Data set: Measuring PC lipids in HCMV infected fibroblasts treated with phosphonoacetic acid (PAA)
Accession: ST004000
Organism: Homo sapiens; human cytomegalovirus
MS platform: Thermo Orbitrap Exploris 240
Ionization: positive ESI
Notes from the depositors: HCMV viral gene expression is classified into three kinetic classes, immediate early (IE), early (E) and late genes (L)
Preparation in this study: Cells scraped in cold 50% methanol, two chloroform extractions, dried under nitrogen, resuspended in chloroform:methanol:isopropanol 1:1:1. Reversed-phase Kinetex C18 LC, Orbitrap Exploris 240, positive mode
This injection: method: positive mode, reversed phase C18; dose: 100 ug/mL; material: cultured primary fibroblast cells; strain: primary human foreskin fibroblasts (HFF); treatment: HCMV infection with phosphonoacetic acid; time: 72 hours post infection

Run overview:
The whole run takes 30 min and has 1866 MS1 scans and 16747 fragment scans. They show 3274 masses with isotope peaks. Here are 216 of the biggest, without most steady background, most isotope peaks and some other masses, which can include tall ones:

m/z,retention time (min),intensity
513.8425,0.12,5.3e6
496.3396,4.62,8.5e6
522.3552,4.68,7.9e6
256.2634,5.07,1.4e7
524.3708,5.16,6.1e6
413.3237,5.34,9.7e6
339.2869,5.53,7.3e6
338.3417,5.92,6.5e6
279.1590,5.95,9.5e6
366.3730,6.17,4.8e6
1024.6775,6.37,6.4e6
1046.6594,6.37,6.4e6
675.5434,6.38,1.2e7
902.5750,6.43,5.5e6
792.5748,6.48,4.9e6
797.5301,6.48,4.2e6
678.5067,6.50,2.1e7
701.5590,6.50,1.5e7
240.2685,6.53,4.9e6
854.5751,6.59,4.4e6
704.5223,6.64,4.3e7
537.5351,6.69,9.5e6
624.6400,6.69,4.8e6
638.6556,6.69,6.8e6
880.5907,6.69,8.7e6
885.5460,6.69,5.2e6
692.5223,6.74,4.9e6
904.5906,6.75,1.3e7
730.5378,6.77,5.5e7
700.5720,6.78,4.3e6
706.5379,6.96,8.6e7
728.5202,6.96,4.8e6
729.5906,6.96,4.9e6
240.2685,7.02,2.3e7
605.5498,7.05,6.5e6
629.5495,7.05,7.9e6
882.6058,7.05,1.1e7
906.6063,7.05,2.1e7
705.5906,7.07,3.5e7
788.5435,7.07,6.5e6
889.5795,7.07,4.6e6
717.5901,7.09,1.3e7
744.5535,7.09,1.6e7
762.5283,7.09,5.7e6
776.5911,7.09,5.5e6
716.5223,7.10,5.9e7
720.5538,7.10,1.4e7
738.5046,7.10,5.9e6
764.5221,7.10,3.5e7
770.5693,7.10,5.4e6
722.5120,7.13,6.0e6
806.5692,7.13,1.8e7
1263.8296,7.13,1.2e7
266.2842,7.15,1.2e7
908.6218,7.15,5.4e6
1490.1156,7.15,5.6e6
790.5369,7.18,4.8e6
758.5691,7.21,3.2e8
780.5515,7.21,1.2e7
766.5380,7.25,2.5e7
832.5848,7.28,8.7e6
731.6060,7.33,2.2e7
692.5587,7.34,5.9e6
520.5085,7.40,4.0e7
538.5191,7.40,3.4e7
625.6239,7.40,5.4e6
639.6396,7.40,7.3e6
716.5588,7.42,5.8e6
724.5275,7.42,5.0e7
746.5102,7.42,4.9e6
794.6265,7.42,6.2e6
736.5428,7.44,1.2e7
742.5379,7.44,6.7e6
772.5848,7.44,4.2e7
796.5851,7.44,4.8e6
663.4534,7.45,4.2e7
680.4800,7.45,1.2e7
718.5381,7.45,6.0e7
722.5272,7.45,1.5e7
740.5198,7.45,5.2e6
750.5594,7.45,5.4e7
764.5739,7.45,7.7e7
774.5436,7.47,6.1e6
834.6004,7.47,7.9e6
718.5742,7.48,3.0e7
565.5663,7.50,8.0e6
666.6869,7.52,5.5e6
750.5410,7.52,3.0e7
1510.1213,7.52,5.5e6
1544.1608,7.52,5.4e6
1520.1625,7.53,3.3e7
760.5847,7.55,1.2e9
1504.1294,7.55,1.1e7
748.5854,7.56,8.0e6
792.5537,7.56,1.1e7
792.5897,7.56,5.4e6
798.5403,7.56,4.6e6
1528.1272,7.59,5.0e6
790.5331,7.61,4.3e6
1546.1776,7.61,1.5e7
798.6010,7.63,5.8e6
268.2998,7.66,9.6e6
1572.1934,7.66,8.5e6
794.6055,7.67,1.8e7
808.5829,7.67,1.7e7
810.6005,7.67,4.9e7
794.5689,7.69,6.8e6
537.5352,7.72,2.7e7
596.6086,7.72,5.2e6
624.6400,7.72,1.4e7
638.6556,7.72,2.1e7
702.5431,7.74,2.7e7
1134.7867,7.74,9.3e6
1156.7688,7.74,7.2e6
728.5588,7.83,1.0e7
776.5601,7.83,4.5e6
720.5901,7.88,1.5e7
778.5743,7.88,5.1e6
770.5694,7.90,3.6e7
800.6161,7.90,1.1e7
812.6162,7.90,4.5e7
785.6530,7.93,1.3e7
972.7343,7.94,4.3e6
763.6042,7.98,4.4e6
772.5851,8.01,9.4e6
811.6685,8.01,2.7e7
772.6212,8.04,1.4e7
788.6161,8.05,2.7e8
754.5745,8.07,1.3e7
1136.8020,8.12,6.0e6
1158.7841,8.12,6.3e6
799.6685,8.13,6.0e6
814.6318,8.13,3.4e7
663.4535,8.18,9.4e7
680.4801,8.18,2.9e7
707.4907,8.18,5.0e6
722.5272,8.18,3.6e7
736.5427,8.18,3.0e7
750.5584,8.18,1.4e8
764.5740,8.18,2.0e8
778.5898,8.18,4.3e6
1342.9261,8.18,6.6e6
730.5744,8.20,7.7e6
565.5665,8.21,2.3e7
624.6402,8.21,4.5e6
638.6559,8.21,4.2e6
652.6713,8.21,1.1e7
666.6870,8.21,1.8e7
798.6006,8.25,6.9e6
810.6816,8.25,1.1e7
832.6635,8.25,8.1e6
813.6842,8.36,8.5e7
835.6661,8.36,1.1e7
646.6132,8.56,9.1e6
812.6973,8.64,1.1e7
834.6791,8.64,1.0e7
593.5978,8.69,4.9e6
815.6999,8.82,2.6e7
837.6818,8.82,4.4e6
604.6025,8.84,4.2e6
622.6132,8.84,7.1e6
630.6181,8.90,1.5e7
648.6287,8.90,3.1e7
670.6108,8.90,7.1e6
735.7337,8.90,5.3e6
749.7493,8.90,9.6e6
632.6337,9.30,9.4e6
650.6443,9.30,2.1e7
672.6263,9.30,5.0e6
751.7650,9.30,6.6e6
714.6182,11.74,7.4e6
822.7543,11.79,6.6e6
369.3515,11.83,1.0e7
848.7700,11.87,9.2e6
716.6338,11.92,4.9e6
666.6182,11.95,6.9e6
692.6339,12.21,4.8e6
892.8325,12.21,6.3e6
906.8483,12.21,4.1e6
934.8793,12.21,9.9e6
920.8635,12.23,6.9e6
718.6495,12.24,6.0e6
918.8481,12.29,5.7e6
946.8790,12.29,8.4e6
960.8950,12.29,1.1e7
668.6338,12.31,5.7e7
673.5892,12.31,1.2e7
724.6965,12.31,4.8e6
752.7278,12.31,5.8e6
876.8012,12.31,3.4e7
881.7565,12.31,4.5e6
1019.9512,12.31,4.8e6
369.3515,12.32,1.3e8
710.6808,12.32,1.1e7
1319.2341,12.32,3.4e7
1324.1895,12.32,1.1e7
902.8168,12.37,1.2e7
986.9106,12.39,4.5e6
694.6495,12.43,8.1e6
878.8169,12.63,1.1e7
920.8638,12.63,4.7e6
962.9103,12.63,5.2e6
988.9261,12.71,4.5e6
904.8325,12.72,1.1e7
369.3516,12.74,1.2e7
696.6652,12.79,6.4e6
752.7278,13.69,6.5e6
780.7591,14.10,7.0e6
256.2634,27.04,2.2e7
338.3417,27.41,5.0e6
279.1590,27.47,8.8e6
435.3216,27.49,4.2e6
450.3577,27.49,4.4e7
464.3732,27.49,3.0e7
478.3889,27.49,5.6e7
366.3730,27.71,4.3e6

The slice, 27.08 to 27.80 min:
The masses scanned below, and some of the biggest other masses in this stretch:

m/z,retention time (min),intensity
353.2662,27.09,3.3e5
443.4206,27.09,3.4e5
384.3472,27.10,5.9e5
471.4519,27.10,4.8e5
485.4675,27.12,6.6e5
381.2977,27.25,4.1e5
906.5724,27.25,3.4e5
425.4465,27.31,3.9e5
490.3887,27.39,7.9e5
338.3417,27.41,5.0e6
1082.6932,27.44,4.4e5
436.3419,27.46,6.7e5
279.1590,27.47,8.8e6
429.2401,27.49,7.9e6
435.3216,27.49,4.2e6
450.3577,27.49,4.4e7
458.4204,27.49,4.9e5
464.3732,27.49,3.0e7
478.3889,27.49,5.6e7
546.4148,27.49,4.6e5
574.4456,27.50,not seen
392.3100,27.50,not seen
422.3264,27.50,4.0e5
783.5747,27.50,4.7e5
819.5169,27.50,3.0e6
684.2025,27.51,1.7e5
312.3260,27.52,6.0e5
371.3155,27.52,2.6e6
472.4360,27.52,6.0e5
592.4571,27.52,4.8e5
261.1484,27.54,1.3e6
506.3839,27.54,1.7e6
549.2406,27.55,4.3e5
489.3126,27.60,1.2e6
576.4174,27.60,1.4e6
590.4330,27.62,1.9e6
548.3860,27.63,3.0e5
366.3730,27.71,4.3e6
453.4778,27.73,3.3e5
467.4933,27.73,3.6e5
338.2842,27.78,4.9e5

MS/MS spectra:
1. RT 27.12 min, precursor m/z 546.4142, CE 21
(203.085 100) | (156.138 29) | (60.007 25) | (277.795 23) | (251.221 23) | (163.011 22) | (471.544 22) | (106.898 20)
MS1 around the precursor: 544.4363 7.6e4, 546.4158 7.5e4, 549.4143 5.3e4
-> Candidate ion formulas, none certain: C33H56NO5+ 0.12. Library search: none.

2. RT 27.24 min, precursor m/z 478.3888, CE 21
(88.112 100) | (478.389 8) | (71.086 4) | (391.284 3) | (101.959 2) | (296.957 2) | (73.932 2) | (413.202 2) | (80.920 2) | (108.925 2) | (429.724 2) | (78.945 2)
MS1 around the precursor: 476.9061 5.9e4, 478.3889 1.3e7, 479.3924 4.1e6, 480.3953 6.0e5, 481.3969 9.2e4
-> Best ion formula, uncertain: C29H52NO4+.
Assigned peaks: 478.389 precursor | 88.112 C5H14N+ | 71.086 C5H11+

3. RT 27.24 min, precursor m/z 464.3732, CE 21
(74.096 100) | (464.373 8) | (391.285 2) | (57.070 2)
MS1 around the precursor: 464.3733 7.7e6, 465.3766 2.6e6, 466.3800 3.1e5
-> Best ion formula, uncertain: C28H50NO4+.
Assigned peaks: 464.373 precursor | 74.096 C4H12N+

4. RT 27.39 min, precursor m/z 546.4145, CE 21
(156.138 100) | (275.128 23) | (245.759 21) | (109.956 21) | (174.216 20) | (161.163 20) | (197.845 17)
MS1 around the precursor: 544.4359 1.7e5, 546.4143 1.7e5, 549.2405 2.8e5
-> Candidate ion formulas, none certain: C33H56NO5+ 0.08. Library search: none.

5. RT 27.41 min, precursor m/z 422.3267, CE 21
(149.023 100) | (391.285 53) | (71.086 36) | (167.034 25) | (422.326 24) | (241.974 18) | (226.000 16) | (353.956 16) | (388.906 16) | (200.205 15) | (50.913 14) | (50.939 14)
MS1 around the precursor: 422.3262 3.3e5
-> C25H44NO4+; most likely C25H40O4 as [M+NH4]+. No structure assigned. Likely class: Benzene and substituted derivatives.
Assigned peaks: 422.326 precursor | 391.285 C24H39O4+ (CH5N lost) | 167.034 C8H7O4+ | 149.023 C8H5O3+ | 71.086 C5H11+

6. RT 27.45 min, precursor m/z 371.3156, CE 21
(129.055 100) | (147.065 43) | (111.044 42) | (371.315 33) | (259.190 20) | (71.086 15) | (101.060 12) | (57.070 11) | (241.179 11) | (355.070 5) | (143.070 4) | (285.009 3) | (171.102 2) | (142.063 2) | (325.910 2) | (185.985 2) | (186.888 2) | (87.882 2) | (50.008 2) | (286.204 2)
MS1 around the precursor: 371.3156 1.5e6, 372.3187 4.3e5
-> C22H43O4+; most likely C22H42O4 as [M+H]+. No structure assigned. Likely class: Fatty Acyls.
Assigned peaks: 371.315 precursor | 259.190 C14H27O4+ | 241.179 C14H25O3+ | 147.065 C6H11O4+ | 129.055 C6H9O3+ | 111.044 C6H7O2+ | 101.060 C5H9O2+ | 71.086 C5H11+ | 57.070 C4H9+

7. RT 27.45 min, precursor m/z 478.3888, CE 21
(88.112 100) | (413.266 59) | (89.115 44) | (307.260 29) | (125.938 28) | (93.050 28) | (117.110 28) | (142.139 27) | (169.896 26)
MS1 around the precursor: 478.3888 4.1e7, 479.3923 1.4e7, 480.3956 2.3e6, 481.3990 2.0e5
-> Best ion formula, uncertain: C29H52NO4+. Some main peaks are unassigned, so the spectrum may be mixed.

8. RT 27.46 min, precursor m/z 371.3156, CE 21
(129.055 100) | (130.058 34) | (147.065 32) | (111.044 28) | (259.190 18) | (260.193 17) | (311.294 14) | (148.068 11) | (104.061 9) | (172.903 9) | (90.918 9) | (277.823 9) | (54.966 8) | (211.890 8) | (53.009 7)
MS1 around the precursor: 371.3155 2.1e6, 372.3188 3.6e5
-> Likely Di(2-ethylhexyl) adipate, CCCCC(CC)COC(=O)CCCCC(=O)OCC(CC)CCCC (C22H42O4, [M+H]+). Likely class: Fatty Acyls. A better scan would help confirm this.
Possible structures for C22H42O4 [M+H]+ (probability): Di(2-ethylhexyl) adipate, CCCCC(CC)COC(=O)CCCCC(=O)OCC(CC)CCCC 84% | Dioctyl adipate, CCCCCCCCOC(=O)CCCCC(=O)OCCCCCCCC 3% | none of these 13%
Assigned peaks: 311.294 C20H39O2+ (C2H4O2 lost) | 259.190 C14H27O4+ (*OC(=O)CCCCC(=O)OCC(CC)CCCC) | 147.065 C6H11O4+ | 129.055 C6H9O3+ | 111.044 C6H7O2+

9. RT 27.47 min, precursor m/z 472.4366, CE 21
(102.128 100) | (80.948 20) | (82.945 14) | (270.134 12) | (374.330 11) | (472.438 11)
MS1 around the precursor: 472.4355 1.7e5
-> Candidate ion formulas, none certain: C28H58NO4+ 0.13. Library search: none.

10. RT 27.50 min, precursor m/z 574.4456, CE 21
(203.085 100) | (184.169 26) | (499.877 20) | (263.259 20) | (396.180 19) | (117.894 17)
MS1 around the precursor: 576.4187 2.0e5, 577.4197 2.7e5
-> Candidate ion formulas, none certain: C35H60NO5+ 0.23. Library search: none.

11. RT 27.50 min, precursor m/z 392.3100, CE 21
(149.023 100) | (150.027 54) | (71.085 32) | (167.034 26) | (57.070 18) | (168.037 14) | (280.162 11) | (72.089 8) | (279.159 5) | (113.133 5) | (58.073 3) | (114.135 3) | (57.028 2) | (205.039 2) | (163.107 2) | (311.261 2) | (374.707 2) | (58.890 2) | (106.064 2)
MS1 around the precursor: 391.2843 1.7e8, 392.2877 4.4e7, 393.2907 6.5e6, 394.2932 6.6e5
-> Formula: undetermined. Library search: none.

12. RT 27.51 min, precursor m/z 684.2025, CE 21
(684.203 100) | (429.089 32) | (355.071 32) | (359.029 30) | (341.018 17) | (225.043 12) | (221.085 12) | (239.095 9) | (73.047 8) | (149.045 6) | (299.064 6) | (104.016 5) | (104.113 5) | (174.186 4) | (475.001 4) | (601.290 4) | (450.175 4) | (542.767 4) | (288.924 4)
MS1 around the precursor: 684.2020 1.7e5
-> Likely siloxane background ion.

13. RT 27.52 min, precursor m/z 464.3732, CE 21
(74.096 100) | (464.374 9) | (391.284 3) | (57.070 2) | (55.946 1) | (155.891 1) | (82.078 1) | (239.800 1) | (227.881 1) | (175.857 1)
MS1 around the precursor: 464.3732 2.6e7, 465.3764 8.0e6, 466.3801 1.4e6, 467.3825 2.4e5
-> Best ion formula, uncertain: C28H50NO4+.
Assigned peaks: 464.374 precursor | 74.096 C4H12N+

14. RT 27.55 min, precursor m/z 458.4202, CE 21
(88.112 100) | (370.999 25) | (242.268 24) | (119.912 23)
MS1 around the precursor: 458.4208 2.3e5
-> Best ion formula, uncertain: C27H56NO4+.
Assigned peaks: 88.112 C5H14N+

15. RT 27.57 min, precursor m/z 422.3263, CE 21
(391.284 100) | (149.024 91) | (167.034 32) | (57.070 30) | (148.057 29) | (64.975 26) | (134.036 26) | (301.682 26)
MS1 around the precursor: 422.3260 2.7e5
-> C25H44NO4+; most likely C25H40O4 as [M+NH4]+. No structure assigned. Likely class: Benzene and substituted derivatives.
Assigned peaks: 391.284 C24H39O4+ (CH5N lost) | 167.034 C8H7O4+ | 149.024 C8H5O3+ | 134.036 C8H6O2+• | 57.070 C4H9+

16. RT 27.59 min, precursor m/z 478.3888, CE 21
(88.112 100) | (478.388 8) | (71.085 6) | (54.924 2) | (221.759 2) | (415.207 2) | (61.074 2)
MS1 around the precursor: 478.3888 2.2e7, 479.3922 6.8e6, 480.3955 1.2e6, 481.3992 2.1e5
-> Best ion formula, uncertain: C29H52NO4+. Likely class: Steroids and steroid derivatives.
Assigned peaks: 478.388 precursor | 88.112 C5H14N+ | 71.085 C5H11+

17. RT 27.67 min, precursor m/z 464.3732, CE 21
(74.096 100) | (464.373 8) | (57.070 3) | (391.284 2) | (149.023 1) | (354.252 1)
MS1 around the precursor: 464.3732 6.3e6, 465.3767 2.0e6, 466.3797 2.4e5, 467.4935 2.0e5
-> Best ion formula, uncertain: C28H50NO4+.
Assigned peaks: 464.373 precursor | 74.096 C4H12N+

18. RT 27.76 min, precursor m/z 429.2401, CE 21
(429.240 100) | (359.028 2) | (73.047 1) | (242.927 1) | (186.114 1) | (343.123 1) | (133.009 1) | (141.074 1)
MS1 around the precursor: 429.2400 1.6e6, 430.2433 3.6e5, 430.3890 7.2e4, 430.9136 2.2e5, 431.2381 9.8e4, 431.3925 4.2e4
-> Likely siloxane background ion. A better scan would help confirm this.

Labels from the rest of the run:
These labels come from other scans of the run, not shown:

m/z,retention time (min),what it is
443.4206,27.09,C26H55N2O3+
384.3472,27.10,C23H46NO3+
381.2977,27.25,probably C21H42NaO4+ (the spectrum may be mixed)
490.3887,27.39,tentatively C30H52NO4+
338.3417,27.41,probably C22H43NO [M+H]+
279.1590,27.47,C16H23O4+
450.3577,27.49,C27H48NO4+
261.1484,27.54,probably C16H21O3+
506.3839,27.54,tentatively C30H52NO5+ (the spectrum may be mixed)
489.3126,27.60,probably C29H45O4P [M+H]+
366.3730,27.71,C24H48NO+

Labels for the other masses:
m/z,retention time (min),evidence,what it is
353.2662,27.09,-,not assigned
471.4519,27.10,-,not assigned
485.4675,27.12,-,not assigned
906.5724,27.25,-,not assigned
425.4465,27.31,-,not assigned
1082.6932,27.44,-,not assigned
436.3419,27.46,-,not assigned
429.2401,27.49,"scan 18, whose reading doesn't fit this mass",not assigned
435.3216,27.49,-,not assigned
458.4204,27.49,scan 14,tentatively C27H56NO4+
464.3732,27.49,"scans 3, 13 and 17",tentatively C28H50NO4+
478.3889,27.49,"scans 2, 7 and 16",tentatively C29H52NO4+
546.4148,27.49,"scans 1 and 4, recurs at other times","not assigned (perhaps background, or a peak's tail)"
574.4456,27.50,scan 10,not assigned
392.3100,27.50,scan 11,not assigned
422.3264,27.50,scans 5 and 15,probably C25H40O4 [M+NH4]+
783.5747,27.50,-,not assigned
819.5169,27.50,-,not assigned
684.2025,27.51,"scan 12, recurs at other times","probably a siloxane background ion (perhaps background, or a peak's tail)"
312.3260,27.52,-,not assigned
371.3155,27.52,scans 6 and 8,"likely Di(2-ethylhexyl) adipate, C22H42O4 [M+H]+, usually a lab contaminant"
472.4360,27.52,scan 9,not assigned
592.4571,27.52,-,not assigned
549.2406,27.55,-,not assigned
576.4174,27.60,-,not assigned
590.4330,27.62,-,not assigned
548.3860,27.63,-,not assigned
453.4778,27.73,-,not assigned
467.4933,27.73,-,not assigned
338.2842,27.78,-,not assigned